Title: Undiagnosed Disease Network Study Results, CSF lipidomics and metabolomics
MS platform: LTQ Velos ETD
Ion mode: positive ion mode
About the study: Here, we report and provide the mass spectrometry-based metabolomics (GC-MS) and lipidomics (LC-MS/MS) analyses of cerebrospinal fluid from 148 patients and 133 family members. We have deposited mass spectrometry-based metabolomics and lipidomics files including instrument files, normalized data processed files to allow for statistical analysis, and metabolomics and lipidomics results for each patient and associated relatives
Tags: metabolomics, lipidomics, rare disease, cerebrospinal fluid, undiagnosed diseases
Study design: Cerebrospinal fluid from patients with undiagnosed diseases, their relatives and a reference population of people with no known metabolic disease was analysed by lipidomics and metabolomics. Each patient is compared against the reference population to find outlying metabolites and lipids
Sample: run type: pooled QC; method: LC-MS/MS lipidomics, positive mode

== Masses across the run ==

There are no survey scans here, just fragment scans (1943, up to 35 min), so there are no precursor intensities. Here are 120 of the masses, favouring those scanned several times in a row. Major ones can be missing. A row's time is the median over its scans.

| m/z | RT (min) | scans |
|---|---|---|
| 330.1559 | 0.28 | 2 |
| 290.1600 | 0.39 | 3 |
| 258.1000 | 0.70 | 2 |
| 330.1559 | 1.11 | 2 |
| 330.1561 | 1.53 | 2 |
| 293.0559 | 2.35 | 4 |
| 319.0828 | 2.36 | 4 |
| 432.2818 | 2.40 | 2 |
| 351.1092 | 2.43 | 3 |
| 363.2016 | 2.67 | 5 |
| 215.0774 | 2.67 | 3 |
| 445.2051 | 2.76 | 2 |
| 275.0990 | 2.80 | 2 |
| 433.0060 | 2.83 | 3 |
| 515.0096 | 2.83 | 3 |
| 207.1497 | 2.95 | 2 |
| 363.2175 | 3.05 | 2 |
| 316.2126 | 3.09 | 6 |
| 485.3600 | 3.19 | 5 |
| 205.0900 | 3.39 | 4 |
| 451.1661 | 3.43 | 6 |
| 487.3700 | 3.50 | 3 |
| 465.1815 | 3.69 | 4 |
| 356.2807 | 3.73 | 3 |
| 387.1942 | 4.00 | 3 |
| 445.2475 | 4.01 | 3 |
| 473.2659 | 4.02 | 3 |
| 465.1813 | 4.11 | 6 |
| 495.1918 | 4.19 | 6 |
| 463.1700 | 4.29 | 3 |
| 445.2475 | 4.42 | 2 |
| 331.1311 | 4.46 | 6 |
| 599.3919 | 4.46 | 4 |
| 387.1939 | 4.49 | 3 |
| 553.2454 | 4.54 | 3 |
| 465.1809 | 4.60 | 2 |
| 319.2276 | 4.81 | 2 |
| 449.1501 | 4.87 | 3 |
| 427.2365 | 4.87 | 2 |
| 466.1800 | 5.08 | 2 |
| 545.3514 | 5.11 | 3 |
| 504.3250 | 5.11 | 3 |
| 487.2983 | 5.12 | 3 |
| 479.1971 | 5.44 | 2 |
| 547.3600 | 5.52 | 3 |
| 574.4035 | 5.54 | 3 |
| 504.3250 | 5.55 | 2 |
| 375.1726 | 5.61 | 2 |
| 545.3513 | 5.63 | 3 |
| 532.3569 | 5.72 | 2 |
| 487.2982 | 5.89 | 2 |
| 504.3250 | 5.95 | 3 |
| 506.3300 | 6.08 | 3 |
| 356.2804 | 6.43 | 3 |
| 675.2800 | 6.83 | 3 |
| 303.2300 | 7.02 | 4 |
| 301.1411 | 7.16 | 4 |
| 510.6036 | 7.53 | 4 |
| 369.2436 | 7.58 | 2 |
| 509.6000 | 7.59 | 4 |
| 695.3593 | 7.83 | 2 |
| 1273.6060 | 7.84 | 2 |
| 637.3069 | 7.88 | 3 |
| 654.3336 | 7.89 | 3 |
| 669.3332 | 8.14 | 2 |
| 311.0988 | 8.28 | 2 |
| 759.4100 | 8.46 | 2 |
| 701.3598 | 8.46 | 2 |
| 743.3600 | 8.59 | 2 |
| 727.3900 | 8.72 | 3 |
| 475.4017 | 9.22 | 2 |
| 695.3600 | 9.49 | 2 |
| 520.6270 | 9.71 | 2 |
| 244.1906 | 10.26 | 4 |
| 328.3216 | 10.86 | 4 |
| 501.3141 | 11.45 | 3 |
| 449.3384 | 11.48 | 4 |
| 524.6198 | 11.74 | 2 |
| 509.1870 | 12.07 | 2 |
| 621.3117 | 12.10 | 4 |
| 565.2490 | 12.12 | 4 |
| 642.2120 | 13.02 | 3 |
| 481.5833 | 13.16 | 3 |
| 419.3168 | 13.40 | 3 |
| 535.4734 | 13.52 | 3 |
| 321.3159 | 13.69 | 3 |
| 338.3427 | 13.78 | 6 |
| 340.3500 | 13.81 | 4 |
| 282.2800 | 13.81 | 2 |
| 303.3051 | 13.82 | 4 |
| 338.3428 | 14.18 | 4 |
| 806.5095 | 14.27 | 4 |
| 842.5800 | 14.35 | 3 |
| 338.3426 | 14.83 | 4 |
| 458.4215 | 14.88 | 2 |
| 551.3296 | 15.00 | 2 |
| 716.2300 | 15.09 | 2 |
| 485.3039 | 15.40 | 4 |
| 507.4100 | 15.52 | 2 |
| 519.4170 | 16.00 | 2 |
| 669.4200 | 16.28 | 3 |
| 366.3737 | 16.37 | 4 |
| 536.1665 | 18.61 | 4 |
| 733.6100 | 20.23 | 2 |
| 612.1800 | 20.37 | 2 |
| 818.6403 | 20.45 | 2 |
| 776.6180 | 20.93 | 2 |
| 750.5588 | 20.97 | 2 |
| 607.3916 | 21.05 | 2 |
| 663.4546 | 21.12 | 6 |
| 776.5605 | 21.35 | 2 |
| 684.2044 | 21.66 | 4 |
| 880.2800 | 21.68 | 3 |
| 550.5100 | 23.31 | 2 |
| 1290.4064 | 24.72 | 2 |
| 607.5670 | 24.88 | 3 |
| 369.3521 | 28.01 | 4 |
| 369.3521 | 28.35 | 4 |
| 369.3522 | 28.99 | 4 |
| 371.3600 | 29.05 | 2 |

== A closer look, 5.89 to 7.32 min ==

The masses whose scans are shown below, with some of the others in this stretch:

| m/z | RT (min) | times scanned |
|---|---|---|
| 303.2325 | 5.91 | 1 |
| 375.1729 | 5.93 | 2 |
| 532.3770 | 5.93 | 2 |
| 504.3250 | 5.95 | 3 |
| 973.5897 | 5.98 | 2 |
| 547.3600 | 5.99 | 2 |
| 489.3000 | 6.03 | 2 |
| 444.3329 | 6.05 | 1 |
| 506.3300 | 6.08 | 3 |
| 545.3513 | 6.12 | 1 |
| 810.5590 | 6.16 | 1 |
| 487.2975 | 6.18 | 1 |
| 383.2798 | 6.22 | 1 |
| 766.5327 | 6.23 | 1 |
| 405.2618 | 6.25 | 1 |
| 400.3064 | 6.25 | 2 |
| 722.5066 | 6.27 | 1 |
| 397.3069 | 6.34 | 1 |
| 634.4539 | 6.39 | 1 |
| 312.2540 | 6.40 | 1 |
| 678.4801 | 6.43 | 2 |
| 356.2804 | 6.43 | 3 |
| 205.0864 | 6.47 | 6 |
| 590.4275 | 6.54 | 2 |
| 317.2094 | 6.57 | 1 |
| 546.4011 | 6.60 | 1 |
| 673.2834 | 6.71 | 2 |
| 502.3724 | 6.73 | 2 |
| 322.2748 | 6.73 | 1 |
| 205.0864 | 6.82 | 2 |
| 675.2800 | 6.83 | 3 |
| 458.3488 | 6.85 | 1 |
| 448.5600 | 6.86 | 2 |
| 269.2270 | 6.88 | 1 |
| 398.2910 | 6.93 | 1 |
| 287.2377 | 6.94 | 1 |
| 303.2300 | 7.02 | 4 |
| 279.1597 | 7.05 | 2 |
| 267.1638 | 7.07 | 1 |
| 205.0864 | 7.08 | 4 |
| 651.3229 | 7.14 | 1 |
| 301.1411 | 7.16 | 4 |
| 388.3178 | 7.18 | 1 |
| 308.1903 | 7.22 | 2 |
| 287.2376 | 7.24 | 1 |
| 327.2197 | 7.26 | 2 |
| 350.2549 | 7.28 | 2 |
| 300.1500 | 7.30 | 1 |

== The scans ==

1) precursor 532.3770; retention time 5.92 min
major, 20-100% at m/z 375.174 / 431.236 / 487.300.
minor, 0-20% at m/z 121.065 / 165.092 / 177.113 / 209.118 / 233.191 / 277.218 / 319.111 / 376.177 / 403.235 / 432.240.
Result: Fragments with one fitting formula: 165.092 C10H13O2+, 121.065 C8H9O+. No confident formula. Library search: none.

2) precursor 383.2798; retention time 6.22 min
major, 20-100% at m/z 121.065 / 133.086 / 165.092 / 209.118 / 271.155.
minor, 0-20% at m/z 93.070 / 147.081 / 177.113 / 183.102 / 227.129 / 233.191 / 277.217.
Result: Composition C22H39O5+; not identified further. (p = 1.00). Class: Benzene and substituted derivatives.
Fragment ions:
93.070: C7H9+
121.065: C8H9O+
147.081: C10H11O+
165.092: C10H13O2+
183.102: C10H15O3+
209.118: C12H17O3+
227.129: C12H19O4+
233.191: C16H25O+
271.155: C14H23O5+
277.217: C18H29O2+

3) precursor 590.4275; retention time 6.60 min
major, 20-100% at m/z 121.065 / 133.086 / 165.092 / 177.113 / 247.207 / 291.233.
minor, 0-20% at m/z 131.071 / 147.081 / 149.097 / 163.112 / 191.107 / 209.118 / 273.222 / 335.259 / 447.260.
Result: Tentatively CCCCCCCCCc1ccc(OCCOCCOCCOCCOCCOCCOCCOCCO)cc1 or a related isomer (C31H56O9, [M+NH4]+). (p = 0.52).
Structure candidates for C31H56O9 [M+NH4]+, most likely first:
CCCCCCCCCc1ccc(OCCOCCOCCOCCOCCOCCOCCOCCO)cc1 32%
CCCCCCC(C)(C)c1ccc(OCCOCCOCCOCCOCCOCCOCCOCCO)cc1 6%
CCC(C)CCC(CC)c1ccc(OCCOCCOCCOCCOCCOCCOCCOCCO)cc1 4%
CCCCC(CCCC)c1ccc(OCCOCCOCCOCCOCCOCCOCCOCCO)cc1 4%
CCCCCC(C)(CC)c1ccc(OCCOCCOCCOCCOCCOCCOCCOCCO)cc1 3%
not listed 51%
Fragment ions:
121.065: C8H9O+
131.071: C6H11O3+
147.081: C10H11O+
149.097: C10H13O+
163.112: C11H15O+
165.092: C10H13O2+
191.107: C12H15O2+
209.118: C12H17O3+
247.207: C17H27O+
273.222: C19H29O+
291.233: C19H31O2+
447.260: C22H39O9+

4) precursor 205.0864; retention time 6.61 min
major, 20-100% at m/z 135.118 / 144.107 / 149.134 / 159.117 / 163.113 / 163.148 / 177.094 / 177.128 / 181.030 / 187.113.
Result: Ion formula probably C12H13O3+. This scan alone may not settle the call.

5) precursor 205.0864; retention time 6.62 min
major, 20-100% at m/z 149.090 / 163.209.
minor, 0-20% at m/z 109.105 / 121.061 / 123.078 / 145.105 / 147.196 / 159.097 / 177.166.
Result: Ion formula probably C12H13O3+. This scan alone may not settle the call. Much of the strong signal is not assigned to this ion.

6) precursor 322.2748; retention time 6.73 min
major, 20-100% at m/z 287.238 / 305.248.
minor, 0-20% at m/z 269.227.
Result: Likely formula C20H32O2 ([M+NH4]+, ion C20H36NO2+). (p = 0.97).
Fragment ions:
269.227: C20H29+ (loss of 2 H2O + NH3)
287.238: C20H31O+ (loss of H2O + NH3)
305.248: C20H33O2+ (loss of NH3)

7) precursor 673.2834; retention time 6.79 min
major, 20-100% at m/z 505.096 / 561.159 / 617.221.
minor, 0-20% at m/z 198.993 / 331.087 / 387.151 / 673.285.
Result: Losses from the precursor: C4H8 to 617.221. Ranked ion formulas (unconfirmed): C33H46NaO13+ 0.27. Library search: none.

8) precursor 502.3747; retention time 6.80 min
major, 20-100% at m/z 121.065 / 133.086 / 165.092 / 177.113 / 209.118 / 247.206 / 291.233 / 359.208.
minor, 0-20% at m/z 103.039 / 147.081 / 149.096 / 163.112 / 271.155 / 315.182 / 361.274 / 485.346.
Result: Tentatively CCCCCCCCCc1ccc(OCCOCCOCCOCCOCCOCCO)cc1 or a related isomer (C27H48O7, [M+NH4]+). (p = 0.52). Class: Benzene and substituted derivatives.
Structure candidates for C27H48O7 [M+NH4]+, most likely first:
CCCCCCCCCc1ccc(OCCOCCOCCOCCOCCOCCO)cc1 37%
CCCCCCC(C)(C)c1ccc(OCCOCCOCCOCCOCCOCCO)cc1 29%
CCC(C)CCC(CC)c1ccc(OCCOCCOCCOCCOCCOCCO)cc1 4%
not listed 30%
Fragment ions:
103.039: C4H7O3+
121.065: C8H9O+
147.081: C10H11O+
149.096: C10H13O+
163.112: C11H15O+
165.092: C10H13O2+
209.118: C12H17O3+
247.206: C17H27O+
271.155: C14H23O5+
315.182: C16H27O6+
359.208: C18H31O7+

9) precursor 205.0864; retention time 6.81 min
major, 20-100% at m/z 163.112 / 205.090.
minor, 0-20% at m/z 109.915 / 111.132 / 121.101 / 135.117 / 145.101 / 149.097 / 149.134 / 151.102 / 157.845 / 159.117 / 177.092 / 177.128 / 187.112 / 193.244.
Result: Ion formula probably C12H13O3+. This scan alone may not settle the call.

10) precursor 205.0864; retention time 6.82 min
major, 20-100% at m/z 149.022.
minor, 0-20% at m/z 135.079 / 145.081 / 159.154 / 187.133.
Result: Ion formula probably C12H13O3+.

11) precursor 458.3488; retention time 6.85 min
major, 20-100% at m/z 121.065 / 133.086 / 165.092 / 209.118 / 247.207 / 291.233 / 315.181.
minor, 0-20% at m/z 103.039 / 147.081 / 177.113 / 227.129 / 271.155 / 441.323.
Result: Likely formula C25H44O6 ([M+NH4]+, ion C25H48NO6+). (p = 1.00). Class: Benzene and substituted derivatives.
Structure candidates for C25H44O6 [M+NH4]+, most likely first:
CCCCCCC(C)(C)c1ccc(OCCOCCOCCOCCOCCO)cc1 43%
CCCCCCCCCc1ccc(OCCOCCOCCOCCOCCO)cc1 11%
CCCCCC(C)(CC)c1ccc(OCCOCCOCCOCCOCCO)cc1 4%
CCC(C)CCC(CC)c1ccc(OCCOCCOCCOCCOCCO)cc1 4%
not listed 38%
Fragment ions:
103.039: C4H7O3+
121.065: C8H9O+
147.081: C10H11O+
165.092: C10H13O2+
209.118: C12H17O3+
227.129: C12H19O4+
247.207: C17H27O+
271.155: C14H23O5+
315.181: C16H27O6+
441.323: C25H45O6+ (loss of NH3)

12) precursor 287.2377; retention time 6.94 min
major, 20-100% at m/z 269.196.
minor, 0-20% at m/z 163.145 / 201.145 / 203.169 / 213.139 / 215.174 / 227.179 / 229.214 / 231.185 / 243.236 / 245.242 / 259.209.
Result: Ion formula probably C20H31O+. This scan alone may not settle the call. Much of the strong signal is not assigned to this ion.

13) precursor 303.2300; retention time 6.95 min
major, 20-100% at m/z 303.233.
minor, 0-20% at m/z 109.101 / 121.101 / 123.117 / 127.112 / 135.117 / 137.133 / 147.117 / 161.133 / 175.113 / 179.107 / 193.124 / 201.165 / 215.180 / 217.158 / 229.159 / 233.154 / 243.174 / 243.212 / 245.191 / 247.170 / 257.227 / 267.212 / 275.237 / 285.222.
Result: Ion formula probably C20H31O2+. (p = 0.80).
Fragment ions:
109.101: C8H13+
121.101: C9H13+
123.117: C9H15+
127.112: C8H15O+
135.117: C10H15+
137.133: C10H17+
147.117: C11H15+
161.133: C12H17+
179.107: C11H15O2+
193.124: C12H17O2+
201.165: C15H21+
215.180: C16H23+ (loss of C4H8O2)
229.159: C16H21O+ (loss of C4H10O)
233.154: C15H21O2+ (loss of C5H10)
243.174: C17H23O+ (loss of C3H8O)
243.212: C18H27+ (loss of C2H4O2)
245.191: C17H25O+ (loss of C3H6O)
247.170: C16H23O2+ (loss of C4H8)
257.227: C19H29+ (loss of CH2O2)
267.212: C20H27+ (loss of 2 H2O)
275.237: C19H31O+ (loss of CO)
285.222: C20H29O+ (loss of H2O)
303.233: precursor

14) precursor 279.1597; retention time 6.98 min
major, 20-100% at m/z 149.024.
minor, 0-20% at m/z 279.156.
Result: Tentatively Dibutyl phthalate, CCCCOC(=O)c1ccccc1C(=O)OCCCC or a related isomer (C16H22O4, [M+H]+). (p = 0.52). Class: Benzene and substituted derivatives.
Fragment ions:
149.024: C8H5O3+

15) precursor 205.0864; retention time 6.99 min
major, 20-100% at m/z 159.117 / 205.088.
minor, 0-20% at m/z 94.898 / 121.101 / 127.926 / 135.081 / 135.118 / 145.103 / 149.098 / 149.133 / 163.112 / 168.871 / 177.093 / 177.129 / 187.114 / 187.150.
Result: Ion formula probably C12H13O3+. This scan alone may not settle the call.

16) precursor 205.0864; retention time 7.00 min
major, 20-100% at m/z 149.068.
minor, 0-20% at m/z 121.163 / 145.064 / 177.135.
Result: Ion formula probably C12H13O3+. This scan alone may not settle the call. Much of the strong signal is not assigned to this ion.

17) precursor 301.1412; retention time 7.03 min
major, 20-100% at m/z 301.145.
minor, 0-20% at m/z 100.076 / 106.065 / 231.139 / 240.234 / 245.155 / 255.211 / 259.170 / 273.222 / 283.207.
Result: Composition C16H22NaO4+; not identified further. This ion alone may not settle the call.

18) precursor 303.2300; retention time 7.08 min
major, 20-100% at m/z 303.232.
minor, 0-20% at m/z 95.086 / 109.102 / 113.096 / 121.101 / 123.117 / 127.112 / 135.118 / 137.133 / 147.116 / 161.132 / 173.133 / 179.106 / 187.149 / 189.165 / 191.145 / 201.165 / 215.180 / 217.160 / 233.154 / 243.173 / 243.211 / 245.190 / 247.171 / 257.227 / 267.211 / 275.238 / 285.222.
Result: Ion formula probably C20H31O2+. (p = 0.80).
Fragment ions:
95.086: C7H11+
109.102: C8H13+
113.096: C7H13O+
121.101: C9H13+
123.117: C9H15+
127.112: C8H15O+
135.118: C10H15+
137.133: C10H17+
147.116: C11H15+
161.132: C12H17+
173.133: C13H17+
187.149: C14H19+
189.165: C14H21+
191.145: C13H19O+
201.165: C15H21+
215.180: C16H23+ (loss of C4H8O2)
217.160: C15H21O+ (loss of C5H10O)
233.154: C15H21O2+ (loss of C5H10)
243.211: C18H27+ (loss of C2H4O2)
245.190: C17H25O+ (loss of C3H6O)
247.171: C16H23O2+ (loss of C4H8)
257.227: C19H29+ (loss of CH2O2)
267.211: C20H27+ (loss of 2 H2O)
275.238: C19H31O+ (loss of CO)
285.222: C20H29O+ (loss of H2O)
303.232: precursor

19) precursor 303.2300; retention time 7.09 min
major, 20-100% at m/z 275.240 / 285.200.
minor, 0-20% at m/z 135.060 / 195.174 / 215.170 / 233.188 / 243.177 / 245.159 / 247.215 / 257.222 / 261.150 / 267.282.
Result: Ion formula probably C18H32NaO2+. This scan alone may not settle the call. Much of the strong signal is not assigned to this ion.

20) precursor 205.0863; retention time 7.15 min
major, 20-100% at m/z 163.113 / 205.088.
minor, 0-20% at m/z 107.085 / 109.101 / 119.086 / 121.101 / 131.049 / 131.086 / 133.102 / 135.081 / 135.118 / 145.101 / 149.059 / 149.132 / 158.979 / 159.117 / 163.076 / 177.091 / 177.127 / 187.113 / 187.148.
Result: Ion formula probably C12H13O3+.

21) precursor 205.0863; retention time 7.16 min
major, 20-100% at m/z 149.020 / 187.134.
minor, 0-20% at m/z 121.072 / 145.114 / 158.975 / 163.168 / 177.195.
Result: Ion formula probably C12H13O3+. Much of the strong signal is not assigned to this ion.

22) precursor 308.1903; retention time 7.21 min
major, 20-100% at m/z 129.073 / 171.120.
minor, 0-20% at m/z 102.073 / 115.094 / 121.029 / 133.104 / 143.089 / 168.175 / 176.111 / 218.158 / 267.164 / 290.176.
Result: Ranked ion formulas (unconfirmed): C14H30NO4S+ 0.74. The first would be C14H29NO4S as [M+H]+. Under C14H30NO4S+: peaks explained: 267.164 C12H27O4S+, 218.158 C11H24NOS+, 176.111 C8H18NOS+, 171.120 C10H19S+, 168.175 C11H22N+, 143.089 C8H15S+, 133.104 C7H17S+, 129.073 C7H13S+, 121.029 C7H5O2+. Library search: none.

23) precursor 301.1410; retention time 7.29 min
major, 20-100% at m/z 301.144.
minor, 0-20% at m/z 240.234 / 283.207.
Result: Composition C16H22NaO4+; not identified further. This ion alone may not settle the call.

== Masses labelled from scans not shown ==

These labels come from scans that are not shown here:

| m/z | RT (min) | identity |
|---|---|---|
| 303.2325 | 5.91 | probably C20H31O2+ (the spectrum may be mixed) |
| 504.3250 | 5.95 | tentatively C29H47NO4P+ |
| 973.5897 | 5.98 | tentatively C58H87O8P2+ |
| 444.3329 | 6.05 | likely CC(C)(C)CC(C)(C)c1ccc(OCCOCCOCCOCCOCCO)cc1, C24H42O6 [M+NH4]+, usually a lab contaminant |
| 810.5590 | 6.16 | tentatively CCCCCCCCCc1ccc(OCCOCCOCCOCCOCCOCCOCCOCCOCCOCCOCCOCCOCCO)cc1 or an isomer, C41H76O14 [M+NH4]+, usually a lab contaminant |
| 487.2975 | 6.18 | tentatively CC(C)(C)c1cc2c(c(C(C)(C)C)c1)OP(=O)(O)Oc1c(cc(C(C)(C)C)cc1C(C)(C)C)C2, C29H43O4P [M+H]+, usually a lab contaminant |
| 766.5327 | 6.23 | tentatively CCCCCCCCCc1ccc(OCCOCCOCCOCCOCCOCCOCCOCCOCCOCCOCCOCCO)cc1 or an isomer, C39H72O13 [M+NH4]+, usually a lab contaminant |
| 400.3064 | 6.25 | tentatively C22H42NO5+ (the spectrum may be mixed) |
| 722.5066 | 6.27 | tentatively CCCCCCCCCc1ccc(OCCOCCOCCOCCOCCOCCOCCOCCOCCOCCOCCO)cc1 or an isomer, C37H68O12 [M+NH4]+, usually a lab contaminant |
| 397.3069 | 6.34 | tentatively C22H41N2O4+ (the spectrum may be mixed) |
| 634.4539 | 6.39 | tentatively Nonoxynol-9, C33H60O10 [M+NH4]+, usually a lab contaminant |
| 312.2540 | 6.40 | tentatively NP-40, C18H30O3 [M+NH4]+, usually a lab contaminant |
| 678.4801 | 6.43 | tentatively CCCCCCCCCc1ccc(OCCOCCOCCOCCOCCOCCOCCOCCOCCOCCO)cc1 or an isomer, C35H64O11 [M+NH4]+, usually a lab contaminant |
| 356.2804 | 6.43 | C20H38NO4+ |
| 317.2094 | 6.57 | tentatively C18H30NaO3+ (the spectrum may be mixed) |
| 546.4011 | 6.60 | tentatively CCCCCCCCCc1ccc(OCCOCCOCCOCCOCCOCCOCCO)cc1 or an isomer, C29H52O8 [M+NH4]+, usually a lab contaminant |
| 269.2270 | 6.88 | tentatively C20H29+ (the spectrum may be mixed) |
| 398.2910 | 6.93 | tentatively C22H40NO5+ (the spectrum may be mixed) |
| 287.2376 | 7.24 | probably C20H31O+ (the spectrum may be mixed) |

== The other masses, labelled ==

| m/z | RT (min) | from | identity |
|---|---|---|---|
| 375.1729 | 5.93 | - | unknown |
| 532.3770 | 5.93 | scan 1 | unknown |
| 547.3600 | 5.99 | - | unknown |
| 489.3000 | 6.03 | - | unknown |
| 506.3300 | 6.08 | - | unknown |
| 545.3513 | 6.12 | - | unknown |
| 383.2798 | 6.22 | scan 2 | C22H39O5+ |
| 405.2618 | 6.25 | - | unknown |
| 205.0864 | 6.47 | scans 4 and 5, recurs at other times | tentatively C12H13O3+ (perhaps background, or a peak's tail) |
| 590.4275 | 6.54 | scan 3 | tentatively CCCCCCCCCc1ccc(OCCOCCOCCOCCOCCOCCOCCOCCO)cc1 or an isomer, C31H56O9 [M+NH4]+, usually a lab contaminant |
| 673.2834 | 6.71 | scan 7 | unknown |
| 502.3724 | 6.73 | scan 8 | tentatively CCCCCCCCCc1ccc(OCCOCCOCCOCCOCCOCCO)cc1 or an isomer, C27H48O7 [M+NH4]+, usually a lab contaminant |
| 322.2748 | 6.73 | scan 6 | probably C20H32O2 [M+NH4]+ |
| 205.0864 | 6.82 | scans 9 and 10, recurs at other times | tentatively C12H13O3+ (perhaps background, or a peak's tail) |
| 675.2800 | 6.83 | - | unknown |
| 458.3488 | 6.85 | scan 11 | probably C25H44O6 [M+NH4]+ |
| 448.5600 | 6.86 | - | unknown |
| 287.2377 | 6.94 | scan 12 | tentatively C20H31O+ (the spectrum may be mixed) |
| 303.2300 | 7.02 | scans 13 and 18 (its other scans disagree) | tentatively C20H31O2+ |
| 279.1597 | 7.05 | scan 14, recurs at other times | tentatively Dibutyl phthalate or an isomer, C16H22O4 [M+H]+, usually a lab contaminant (perhaps background, or a peak's tail) |
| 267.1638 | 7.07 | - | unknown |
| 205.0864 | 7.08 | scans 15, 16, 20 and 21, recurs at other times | tentatively C12H13O3+ (perhaps background, or a peak's tail) |
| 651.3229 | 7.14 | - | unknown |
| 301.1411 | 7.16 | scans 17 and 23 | probably C16H22NaO4+ |
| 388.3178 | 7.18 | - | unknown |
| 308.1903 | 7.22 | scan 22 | unknown |
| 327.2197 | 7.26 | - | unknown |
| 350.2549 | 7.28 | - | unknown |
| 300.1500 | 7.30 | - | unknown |